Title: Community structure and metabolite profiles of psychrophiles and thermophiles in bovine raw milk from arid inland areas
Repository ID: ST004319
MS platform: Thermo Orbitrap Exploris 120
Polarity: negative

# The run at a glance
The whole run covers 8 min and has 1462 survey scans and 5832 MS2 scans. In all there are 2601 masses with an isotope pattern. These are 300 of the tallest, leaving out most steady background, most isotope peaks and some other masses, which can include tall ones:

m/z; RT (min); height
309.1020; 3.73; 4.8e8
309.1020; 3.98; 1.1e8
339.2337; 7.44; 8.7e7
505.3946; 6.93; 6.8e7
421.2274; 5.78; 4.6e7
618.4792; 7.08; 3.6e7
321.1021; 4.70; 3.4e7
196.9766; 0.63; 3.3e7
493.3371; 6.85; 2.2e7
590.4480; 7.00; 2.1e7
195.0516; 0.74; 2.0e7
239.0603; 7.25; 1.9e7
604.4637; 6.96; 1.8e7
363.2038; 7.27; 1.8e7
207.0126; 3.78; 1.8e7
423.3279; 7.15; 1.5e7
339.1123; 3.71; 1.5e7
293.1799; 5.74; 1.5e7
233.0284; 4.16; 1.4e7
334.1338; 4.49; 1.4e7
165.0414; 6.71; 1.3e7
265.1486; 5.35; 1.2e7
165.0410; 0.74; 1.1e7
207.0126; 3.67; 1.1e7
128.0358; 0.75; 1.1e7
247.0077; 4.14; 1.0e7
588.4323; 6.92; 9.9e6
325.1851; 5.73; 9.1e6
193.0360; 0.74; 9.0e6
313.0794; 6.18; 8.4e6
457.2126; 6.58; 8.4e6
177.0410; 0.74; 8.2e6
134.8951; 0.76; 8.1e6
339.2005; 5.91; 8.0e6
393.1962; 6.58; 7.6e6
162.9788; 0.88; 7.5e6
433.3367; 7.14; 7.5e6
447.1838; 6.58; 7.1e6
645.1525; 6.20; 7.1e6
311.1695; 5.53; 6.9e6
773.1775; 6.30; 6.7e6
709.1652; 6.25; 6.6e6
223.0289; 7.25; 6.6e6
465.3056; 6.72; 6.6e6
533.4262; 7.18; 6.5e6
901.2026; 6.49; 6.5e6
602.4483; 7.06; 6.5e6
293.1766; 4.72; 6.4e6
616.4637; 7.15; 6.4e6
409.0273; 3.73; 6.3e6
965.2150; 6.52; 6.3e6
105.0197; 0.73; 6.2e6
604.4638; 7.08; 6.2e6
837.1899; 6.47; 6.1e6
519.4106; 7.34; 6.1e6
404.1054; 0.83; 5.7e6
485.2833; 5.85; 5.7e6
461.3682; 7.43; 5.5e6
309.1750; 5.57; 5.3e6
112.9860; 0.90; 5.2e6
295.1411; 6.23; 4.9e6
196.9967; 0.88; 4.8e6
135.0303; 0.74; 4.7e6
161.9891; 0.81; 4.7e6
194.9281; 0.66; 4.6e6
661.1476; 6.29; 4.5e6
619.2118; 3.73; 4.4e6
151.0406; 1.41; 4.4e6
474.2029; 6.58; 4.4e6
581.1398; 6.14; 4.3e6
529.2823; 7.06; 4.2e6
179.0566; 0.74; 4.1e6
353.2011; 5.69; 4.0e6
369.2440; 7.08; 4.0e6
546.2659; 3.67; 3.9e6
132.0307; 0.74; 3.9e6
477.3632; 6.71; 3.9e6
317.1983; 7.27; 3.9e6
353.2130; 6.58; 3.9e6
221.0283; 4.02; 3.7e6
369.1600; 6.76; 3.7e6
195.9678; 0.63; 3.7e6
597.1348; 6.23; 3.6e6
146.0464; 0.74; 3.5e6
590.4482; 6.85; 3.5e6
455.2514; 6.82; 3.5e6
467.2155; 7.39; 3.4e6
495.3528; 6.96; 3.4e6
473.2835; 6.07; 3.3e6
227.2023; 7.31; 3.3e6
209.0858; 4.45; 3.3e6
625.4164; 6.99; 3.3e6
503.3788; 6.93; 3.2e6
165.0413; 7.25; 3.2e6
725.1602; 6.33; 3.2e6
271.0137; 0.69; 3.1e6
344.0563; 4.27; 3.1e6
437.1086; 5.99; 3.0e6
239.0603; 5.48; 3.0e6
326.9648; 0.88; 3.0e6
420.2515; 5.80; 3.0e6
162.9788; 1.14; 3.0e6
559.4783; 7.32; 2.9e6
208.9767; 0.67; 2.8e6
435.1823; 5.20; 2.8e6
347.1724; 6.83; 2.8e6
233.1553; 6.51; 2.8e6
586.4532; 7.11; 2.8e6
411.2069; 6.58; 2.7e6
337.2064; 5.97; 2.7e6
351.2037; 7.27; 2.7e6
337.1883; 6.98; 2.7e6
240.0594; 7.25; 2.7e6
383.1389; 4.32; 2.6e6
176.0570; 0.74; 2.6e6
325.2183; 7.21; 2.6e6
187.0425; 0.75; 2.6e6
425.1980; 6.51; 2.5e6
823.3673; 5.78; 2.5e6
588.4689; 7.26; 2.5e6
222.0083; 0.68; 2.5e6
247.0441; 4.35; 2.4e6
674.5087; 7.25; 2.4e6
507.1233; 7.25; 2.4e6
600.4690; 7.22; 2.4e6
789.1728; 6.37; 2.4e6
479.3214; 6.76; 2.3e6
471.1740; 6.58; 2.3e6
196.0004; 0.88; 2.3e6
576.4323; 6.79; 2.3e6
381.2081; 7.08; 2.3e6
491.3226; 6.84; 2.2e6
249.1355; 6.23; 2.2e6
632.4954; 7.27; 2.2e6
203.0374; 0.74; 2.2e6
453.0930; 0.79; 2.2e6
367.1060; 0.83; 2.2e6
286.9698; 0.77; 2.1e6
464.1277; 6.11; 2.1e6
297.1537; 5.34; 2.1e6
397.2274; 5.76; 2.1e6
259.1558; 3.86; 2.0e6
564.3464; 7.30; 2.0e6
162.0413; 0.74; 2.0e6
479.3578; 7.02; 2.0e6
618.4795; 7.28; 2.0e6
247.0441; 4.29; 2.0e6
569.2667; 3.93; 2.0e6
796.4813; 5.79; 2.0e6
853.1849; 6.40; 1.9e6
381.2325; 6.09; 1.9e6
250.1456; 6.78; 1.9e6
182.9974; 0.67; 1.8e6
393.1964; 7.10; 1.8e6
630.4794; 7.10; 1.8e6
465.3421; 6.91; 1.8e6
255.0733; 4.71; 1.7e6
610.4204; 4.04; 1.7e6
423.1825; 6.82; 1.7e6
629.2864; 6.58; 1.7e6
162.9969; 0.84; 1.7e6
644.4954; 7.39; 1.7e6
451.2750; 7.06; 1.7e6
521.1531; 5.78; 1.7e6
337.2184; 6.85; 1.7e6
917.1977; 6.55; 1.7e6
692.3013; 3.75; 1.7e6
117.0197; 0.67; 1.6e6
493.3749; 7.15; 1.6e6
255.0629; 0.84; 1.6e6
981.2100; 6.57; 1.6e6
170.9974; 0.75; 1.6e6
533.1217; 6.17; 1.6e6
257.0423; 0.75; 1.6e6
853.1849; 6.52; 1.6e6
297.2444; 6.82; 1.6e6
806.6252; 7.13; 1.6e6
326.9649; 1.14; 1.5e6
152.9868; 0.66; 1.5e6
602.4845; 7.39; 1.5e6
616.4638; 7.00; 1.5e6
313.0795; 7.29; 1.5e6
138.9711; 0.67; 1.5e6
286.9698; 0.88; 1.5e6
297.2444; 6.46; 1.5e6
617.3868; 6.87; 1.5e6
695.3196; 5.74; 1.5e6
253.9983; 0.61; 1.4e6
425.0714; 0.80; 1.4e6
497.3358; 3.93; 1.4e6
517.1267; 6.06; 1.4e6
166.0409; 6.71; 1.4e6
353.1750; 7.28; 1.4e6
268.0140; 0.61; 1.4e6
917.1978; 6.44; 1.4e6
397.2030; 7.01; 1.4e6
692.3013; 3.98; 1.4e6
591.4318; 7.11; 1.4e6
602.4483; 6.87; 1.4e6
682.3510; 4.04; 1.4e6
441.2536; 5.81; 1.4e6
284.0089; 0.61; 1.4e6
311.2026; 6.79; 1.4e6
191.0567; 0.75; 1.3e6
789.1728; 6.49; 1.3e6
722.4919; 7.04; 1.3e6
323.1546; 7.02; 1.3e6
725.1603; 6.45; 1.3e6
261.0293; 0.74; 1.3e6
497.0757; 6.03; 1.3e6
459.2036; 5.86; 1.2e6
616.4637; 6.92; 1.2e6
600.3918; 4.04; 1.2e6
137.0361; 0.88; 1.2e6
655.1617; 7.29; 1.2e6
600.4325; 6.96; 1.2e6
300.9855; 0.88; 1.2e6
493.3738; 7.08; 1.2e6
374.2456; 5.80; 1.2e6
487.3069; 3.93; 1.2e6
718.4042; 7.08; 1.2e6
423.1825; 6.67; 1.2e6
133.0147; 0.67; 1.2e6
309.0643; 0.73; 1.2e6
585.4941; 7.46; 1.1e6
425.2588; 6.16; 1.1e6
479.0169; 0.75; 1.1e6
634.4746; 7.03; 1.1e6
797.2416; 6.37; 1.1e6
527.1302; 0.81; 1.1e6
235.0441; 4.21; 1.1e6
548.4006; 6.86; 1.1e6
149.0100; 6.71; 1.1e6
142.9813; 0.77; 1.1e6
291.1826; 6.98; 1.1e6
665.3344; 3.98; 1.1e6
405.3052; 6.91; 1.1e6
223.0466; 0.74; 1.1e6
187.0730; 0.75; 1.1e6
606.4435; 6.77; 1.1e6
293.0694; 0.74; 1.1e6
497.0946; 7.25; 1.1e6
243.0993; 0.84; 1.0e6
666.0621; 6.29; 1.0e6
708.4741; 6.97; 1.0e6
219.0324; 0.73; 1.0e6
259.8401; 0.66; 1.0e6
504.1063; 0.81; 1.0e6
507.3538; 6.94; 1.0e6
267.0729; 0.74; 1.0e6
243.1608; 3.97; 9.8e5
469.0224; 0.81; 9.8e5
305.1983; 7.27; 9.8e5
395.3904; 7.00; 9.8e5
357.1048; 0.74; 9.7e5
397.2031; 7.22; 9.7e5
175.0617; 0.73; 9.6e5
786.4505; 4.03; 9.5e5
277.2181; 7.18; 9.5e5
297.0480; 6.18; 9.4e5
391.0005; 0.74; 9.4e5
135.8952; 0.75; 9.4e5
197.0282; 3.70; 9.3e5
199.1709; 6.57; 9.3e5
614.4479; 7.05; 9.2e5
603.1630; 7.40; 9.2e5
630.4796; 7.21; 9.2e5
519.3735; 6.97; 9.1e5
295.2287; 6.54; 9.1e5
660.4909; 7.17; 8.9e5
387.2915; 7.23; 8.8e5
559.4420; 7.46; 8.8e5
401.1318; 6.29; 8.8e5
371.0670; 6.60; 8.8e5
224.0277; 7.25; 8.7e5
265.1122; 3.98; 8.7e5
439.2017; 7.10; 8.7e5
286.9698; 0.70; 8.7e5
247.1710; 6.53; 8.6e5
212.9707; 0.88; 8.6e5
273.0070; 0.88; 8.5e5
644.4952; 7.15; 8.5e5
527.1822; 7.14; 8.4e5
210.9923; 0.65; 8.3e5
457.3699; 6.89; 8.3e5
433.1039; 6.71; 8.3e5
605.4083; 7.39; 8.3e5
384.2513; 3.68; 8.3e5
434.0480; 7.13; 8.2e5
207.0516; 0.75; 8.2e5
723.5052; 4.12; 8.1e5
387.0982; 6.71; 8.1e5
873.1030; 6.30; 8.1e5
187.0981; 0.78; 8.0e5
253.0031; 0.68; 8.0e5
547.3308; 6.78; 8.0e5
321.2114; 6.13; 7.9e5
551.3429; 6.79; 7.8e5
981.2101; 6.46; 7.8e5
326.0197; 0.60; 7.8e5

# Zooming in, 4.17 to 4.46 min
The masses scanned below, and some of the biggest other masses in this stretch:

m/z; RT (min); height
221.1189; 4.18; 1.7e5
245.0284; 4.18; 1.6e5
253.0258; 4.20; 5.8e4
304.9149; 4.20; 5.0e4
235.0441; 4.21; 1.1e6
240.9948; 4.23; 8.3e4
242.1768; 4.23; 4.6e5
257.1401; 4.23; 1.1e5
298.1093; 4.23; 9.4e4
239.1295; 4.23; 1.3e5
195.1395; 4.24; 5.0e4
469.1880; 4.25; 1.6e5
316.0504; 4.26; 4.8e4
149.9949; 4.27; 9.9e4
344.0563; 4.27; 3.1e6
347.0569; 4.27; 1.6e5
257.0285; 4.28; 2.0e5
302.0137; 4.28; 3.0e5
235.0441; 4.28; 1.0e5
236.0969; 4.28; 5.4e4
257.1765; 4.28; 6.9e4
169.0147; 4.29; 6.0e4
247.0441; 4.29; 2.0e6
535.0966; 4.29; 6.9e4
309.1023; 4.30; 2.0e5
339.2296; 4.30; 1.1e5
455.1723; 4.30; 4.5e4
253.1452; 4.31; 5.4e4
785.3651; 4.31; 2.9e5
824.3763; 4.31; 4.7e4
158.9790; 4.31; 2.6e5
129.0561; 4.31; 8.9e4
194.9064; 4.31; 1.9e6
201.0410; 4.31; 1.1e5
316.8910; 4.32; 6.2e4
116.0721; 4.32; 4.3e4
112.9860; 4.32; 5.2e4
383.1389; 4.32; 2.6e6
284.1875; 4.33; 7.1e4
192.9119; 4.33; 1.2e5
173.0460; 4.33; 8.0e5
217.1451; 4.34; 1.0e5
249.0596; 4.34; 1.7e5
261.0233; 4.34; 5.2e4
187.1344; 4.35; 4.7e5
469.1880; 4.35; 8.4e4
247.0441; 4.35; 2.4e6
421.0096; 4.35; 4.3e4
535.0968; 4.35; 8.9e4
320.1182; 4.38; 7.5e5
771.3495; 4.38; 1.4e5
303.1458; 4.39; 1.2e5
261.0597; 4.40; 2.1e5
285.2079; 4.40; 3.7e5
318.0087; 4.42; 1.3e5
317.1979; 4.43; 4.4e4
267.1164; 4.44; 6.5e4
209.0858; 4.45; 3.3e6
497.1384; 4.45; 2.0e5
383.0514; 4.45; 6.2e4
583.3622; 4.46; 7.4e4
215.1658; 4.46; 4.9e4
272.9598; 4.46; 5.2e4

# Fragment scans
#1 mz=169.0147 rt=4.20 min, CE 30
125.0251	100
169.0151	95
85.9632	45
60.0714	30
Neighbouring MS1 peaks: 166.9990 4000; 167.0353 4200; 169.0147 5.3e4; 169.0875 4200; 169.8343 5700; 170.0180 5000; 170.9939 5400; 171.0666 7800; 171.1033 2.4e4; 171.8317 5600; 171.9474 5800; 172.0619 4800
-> Likely formula C7H6O5 ([M-H]-, ion C7H5O5-). (p = 0.95).
Peaks:
169.0151 = precursor
125.0251 = C6H5O3- (loss of CO2)

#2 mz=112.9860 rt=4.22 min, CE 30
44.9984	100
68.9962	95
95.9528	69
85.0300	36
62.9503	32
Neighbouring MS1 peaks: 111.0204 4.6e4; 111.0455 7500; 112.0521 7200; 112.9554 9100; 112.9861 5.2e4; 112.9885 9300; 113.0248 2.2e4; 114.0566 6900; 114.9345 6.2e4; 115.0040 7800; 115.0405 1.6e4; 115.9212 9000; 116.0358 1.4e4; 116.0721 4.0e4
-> Ion formula C2F3O2-; adduct and structure open. Much of the strong signal is not assigned to this ion.

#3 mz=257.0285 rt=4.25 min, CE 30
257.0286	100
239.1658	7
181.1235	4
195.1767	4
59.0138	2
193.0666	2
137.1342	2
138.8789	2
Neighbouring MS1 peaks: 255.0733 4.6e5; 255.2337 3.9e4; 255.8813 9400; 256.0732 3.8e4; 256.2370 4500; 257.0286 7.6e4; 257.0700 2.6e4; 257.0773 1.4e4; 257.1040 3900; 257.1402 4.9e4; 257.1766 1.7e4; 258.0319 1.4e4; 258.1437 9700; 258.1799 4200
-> No confident formula. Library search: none. The spectrum may be mixed.

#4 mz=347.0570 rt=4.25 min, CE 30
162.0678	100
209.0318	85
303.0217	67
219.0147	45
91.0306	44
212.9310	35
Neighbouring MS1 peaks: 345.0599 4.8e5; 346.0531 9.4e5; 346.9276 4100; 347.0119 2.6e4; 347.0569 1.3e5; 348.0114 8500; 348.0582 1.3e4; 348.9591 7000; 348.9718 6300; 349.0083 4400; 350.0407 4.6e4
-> Best ion formula, uncertain: C20H11O6-. Another ion of the same compound would help confirm this. Much of the strong signal is not assigned to this ion.

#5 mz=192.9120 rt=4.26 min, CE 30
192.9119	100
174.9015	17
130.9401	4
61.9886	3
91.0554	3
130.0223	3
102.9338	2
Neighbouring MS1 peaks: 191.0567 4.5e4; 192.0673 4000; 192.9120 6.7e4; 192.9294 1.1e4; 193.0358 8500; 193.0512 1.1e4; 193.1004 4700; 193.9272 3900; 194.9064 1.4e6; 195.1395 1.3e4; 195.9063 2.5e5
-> Reads as inorganic or metal-containing ion. (p = 0.80)

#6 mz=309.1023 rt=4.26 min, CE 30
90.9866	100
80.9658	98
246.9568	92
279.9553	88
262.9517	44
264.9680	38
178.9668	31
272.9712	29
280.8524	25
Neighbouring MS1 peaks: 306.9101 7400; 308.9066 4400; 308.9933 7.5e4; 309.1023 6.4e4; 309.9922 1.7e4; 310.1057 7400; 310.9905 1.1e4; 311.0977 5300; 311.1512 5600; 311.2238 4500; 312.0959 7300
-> Best ion formula, uncertain: C12H21O7S-. Much of the strong signal is not assigned to this ion. The spectrum may be mixed.

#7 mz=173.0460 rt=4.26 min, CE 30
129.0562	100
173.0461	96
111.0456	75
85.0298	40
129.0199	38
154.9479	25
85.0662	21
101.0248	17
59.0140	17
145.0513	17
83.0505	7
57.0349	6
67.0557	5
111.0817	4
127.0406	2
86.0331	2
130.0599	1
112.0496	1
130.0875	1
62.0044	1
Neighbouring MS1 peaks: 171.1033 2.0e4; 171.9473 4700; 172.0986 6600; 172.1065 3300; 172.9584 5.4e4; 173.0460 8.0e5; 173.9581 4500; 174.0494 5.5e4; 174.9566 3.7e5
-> Ion formula C7H9O5-; adduct and structure open. (p = 1.00).
Peaks:
173.0461 = precursor
145.0513 = C6H9O4- (loss of CO)
129.0562 = C6H9O3- (loss of CO2)
129.0199 = C5H5O4- (loss of C2H4O)
111.0456 = C6H7O2- (loss of CH2O3)
101.0248 = C4H5O3- (loss of C3H4O2)
85.0662 = C5H9O- (loss of C2O4)
85.0298 = C4H5O2- (loss of C3H4O3)
83.0505 = C5H7O- (loss of C2H2O4)
67.0557 = C5H7- (loss of C2H2O5)
59.0140 = C2H3O2- (loss of C5H6O3)
57.0349 = C3H5O- (loss of C4H4O4)

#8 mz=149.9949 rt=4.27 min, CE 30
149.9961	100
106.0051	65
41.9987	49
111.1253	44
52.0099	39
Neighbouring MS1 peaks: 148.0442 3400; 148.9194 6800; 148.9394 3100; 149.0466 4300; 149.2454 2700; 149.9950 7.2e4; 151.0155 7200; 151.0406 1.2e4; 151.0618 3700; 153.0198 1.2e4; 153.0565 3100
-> Best ion formula, uncertain: C5N3O3-.

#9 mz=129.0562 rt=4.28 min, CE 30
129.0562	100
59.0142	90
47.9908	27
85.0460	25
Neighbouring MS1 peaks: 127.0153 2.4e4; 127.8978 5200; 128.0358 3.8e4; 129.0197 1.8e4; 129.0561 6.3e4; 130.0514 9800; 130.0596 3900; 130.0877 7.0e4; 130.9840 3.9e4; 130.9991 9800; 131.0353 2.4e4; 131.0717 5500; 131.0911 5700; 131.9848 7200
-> Ion formula C6H9O3-; adduct and structure open. (p = 0.98).
Peaks:
129.0562 = precursor
59.0142 = C2H3O2- (loss of C4H6O)

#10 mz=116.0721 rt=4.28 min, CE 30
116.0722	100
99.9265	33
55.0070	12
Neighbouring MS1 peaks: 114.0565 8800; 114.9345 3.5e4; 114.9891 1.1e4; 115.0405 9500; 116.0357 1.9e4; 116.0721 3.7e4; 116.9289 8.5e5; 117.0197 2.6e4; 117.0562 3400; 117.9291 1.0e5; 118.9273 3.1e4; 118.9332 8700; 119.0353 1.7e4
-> Ion formula C5H10NO2-; adduct and structure open. A better scan would help confirm this.

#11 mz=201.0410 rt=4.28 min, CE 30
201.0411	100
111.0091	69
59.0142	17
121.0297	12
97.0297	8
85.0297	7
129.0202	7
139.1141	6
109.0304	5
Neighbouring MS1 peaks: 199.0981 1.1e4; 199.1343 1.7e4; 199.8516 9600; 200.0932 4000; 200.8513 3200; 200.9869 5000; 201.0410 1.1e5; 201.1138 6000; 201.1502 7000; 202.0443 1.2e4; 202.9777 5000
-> Ion formula C8H9O6-; adduct and structure open. (p = 1.00).
Peaks:
201.0411 = precursor
129.0202 = C5H5O4- (loss of C3H4O2)
121.0297 = C7H5O2- (loss of CH4O4)
111.0091 = C5H3O3- (loss of C3H6O3)
109.0304 = C6H5O2- (loss of C2H4O4)
97.0297 = C5H5O2- (loss of C3H4O4)
85.0297 = C4H5O2- (loss of C4H4O4)
59.0142 = C2H3O2- (loss of C6H6O4)

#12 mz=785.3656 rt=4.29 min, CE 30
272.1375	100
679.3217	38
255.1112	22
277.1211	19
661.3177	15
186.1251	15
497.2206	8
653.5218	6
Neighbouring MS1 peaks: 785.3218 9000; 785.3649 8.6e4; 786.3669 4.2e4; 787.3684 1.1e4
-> Best ion formula, uncertain: C40H49N8O9-. (p = 0.63).
Peaks:
679.3217 = C33H43N8O8- (loss of C7H6O)
272.1375 = C10H18N5O4-
186.1251 = C8H16N3O2-
Candidates for C40H50N8O9 [M-H]-, with the chance of each:
Kasumigamide, NC(N)=NCCCC(NC(=O)CC(O)C(Cc1c[nH]c2ccccc12)NC(=O)CCNC(=O)C(O)Cc1ccccc1)C(=O)NC(C(=O)O)C(O)c1ccccc1 46%
not listed 54%

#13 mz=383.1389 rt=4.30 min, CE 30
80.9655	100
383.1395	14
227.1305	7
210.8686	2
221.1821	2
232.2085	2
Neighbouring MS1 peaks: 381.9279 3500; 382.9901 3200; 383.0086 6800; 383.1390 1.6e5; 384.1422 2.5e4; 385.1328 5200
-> Best ion formula, uncertain: C15H27O9S-. (p = 0.71).
Peaks:
383.1395 = precursor
227.1305 = C12H19O4- (loss of C3H8O5S)
80.9655 = HO3S-

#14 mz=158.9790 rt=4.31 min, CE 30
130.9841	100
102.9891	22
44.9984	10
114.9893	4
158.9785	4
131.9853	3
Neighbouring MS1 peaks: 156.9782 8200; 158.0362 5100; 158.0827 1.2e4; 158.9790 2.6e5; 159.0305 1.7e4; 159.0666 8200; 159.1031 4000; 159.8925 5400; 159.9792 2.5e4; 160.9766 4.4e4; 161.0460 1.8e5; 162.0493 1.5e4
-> Reads as magnesium adduct ion (MgC3H3O6-). (p = 0.86)

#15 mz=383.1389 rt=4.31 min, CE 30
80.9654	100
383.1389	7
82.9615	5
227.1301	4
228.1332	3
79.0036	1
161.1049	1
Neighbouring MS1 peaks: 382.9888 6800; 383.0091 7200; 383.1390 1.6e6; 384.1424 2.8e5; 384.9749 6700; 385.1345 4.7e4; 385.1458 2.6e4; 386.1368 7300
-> Best ion formula, uncertain: C15H27O9S-. A better scan would help confirm this. (p = 0.70).
Peaks:
383.1389 = precursor
227.1301 = C12H19O4- (loss of C3H8O5S)
80.9654 = HO3S-

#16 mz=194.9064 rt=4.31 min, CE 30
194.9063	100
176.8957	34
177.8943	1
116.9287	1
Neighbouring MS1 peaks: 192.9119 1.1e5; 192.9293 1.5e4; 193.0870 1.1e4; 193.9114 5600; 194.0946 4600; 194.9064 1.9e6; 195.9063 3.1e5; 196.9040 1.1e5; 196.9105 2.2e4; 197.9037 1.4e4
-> Reads as inorganic or metal-containing ion. (p = 0.80)

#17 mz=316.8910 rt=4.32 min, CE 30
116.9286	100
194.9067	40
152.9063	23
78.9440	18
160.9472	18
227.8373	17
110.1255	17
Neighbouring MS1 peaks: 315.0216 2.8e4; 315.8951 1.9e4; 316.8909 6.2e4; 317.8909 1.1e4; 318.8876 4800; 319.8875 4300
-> Reads as inorganic or metal-containing ion. (p = 0.65)

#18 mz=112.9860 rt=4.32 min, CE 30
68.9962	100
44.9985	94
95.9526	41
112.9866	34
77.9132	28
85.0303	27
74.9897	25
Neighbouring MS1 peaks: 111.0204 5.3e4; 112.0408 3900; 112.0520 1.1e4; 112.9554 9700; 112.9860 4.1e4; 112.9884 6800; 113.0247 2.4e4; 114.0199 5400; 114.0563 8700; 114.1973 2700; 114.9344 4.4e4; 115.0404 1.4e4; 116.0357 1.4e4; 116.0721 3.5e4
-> Tentatively Trifluoroacetic acid, O=C(O)C(F)(F)F (C2HF3O2, [M-H]-).

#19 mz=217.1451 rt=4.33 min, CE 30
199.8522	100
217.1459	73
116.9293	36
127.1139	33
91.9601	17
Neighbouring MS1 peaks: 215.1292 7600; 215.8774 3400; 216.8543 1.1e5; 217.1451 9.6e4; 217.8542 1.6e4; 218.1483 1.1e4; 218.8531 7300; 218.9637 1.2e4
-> Ion formula C11H21O4-; adduct and structure open. The spectrum may be mixed.

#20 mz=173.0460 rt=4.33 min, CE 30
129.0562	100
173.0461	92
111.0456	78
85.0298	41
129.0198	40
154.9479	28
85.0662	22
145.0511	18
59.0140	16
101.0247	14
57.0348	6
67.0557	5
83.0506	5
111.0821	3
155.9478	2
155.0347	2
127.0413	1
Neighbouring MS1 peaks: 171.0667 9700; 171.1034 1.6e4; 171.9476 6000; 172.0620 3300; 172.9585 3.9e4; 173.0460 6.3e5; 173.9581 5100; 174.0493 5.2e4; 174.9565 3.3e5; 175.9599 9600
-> Ion formula C7H9O5-; adduct and structure open. (p = 1.00).
Peaks:
173.0461 = precursor
145.0511 = C6H9O4- (loss of CO)
129.0562 = C6H9O3- (loss of CO2)
129.0198 = C5H5O4- (loss of C2H4O)
111.0456 = C6H7O2- (loss of CH2O3)
101.0247 = C4H5O3- (loss of C3H4O2)
85.0662 = C5H9O- (loss of C2O4)
85.0298 = C4H5O2- (loss of C3H4O3)
83.0506 = C5H7O- (loss of C2H2O4)
67.0557 = C5H7- (loss of C2H2O5)
59.0140 = C2H3O2- (loss of C5H6O3)
57.0348 = C3H5O- (loss of C4H4O4)

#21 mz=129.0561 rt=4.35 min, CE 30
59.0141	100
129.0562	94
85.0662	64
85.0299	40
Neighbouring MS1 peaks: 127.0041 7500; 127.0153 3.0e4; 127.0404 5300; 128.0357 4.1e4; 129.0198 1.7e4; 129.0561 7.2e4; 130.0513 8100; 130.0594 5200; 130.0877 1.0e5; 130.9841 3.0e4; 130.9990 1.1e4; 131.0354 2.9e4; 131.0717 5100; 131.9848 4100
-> Ion formula C6H9O3-; adduct and structure open. (p = 1.00).
Peaks:
129.0562 = precursor
85.0662 = C5H9O- (loss of CO2)
85.0299 = C4H5O2- (loss of C2H4O)
59.0141 = C2H3O2- (loss of C4H6O)

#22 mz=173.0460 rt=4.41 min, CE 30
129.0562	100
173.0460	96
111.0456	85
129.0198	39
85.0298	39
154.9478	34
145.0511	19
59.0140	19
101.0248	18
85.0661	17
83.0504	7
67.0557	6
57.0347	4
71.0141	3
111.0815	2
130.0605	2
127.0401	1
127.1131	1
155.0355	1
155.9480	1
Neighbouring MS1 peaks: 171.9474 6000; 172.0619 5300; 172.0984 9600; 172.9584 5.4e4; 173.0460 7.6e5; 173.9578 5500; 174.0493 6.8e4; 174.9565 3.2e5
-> Ion formula C7H9O5-; adduct and structure open. (p = 1.00).
Peaks:
173.0460 = precursor
145.0511 = C6H9O4- (loss of CO)
129.0562 = C6H9O3- (loss of CO2)
129.0198 = C5H5O4- (loss of C2H4O)
111.0456 = C6H7O2- (loss of CH2O3)
101.0248 = C4H5O3- (loss of C3H4O2)
85.0661 = C5H9O- (loss of C2O4)
85.0298 = C4H5O2- (loss of C3H4O3)
83.0504 = C5H7O- (loss of C2H2O4)
67.0557 = C5H7- (loss of C2H2O5)
59.0140 = C2H3O2- (loss of C5H6O3)
57.0347 = C3H5O- (loss of C4H4O4)

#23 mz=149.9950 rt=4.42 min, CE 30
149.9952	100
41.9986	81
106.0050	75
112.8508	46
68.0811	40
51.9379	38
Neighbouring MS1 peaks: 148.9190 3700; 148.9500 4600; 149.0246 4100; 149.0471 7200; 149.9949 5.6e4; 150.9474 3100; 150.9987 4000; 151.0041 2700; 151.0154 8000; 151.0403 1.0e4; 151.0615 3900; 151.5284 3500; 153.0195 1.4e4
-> Best ion formula, uncertain: C5N3O3-.

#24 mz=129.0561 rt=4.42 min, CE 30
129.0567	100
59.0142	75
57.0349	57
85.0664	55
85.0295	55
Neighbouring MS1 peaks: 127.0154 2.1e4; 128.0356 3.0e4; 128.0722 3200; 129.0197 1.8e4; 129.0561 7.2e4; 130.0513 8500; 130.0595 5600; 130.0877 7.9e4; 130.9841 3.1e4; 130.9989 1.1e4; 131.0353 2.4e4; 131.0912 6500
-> Ion formula C6H9O3-; adduct and structure open. (p = 1.00).
Peaks:
129.0567 = precursor
85.0664 = C5H9O- (loss of CO2)
85.0295 = C4H5O2- (loss of C2H4O)
59.0142 = C2H3O2- (loss of C4H6O)
57.0349 = C3H5O- (loss of C3H4O2)

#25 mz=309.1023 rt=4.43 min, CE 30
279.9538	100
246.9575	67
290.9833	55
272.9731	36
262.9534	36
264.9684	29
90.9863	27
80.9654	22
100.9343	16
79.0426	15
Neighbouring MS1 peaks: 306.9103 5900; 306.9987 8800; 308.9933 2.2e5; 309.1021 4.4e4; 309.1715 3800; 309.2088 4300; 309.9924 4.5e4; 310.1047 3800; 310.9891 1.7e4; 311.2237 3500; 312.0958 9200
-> Best ion formula, uncertain: C12H21O7S-. Much of the strong signal is not assigned to this ion. The spectrum may be mixed.

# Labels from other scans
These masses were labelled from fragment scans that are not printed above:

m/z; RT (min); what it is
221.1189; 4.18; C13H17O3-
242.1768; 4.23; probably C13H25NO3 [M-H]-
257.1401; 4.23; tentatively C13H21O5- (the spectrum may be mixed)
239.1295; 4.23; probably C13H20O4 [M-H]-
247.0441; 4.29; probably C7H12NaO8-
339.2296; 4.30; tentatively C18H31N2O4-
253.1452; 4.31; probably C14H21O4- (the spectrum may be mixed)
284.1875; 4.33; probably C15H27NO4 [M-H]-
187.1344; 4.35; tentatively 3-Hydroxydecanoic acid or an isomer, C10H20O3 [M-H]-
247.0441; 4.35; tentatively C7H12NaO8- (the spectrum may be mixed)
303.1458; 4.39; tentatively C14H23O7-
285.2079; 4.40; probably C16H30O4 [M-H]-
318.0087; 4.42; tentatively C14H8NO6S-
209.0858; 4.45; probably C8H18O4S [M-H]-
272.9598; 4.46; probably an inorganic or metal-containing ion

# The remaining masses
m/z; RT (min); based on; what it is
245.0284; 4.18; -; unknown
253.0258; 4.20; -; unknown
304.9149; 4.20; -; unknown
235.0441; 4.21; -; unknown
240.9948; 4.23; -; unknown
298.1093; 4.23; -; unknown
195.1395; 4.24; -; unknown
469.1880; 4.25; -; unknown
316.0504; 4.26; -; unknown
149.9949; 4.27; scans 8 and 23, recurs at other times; tentatively C5N3O3- (perhaps background, or a peak's tail)
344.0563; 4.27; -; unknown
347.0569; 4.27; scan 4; tentatively C20H11O6- (the spectrum may be mixed)
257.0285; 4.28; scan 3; unknown
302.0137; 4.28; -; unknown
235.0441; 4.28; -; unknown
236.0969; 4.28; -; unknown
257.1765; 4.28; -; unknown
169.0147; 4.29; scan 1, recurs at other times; probably C7H6O5 [M-H]- (perhaps background, or a peak's tail)
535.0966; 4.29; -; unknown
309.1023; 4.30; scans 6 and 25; tentatively C12H21O7S- (the spectrum may be mixed)
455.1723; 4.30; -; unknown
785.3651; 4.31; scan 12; tentatively C40H49N8O9-
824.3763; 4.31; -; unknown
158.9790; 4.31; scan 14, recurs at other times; probably a magnesium adduct ion (perhaps background, or a peak's tail)
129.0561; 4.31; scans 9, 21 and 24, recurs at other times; C6H9O3- (perhaps background, or a peak's tail)
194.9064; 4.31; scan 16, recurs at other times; probably an inorganic or metal-containing ion (perhaps background, or a peak's tail)
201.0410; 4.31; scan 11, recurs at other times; C8H9O6- (perhaps background, or a peak's tail)
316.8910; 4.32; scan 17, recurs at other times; probably an inorganic or metal-containing ion (perhaps background, or a peak's tail)
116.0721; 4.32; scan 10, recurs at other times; probably C5H10NO2- (perhaps background, or a peak's tail)
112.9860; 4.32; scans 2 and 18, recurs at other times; tentatively Trifluoroacetic acid, C2HF3O2 [M-H]-, usually a lab contaminant (perhaps background, or a peak's tail)
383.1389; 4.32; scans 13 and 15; tentatively C15H27O9S-
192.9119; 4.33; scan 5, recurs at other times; probably an inorganic or metal-containing ion (perhaps background, or a peak's tail)
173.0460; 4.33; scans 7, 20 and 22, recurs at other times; C7H9O5- (perhaps background, or a peak's tail)
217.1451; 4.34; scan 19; probably C11H21O4- (the spectrum may be mixed)
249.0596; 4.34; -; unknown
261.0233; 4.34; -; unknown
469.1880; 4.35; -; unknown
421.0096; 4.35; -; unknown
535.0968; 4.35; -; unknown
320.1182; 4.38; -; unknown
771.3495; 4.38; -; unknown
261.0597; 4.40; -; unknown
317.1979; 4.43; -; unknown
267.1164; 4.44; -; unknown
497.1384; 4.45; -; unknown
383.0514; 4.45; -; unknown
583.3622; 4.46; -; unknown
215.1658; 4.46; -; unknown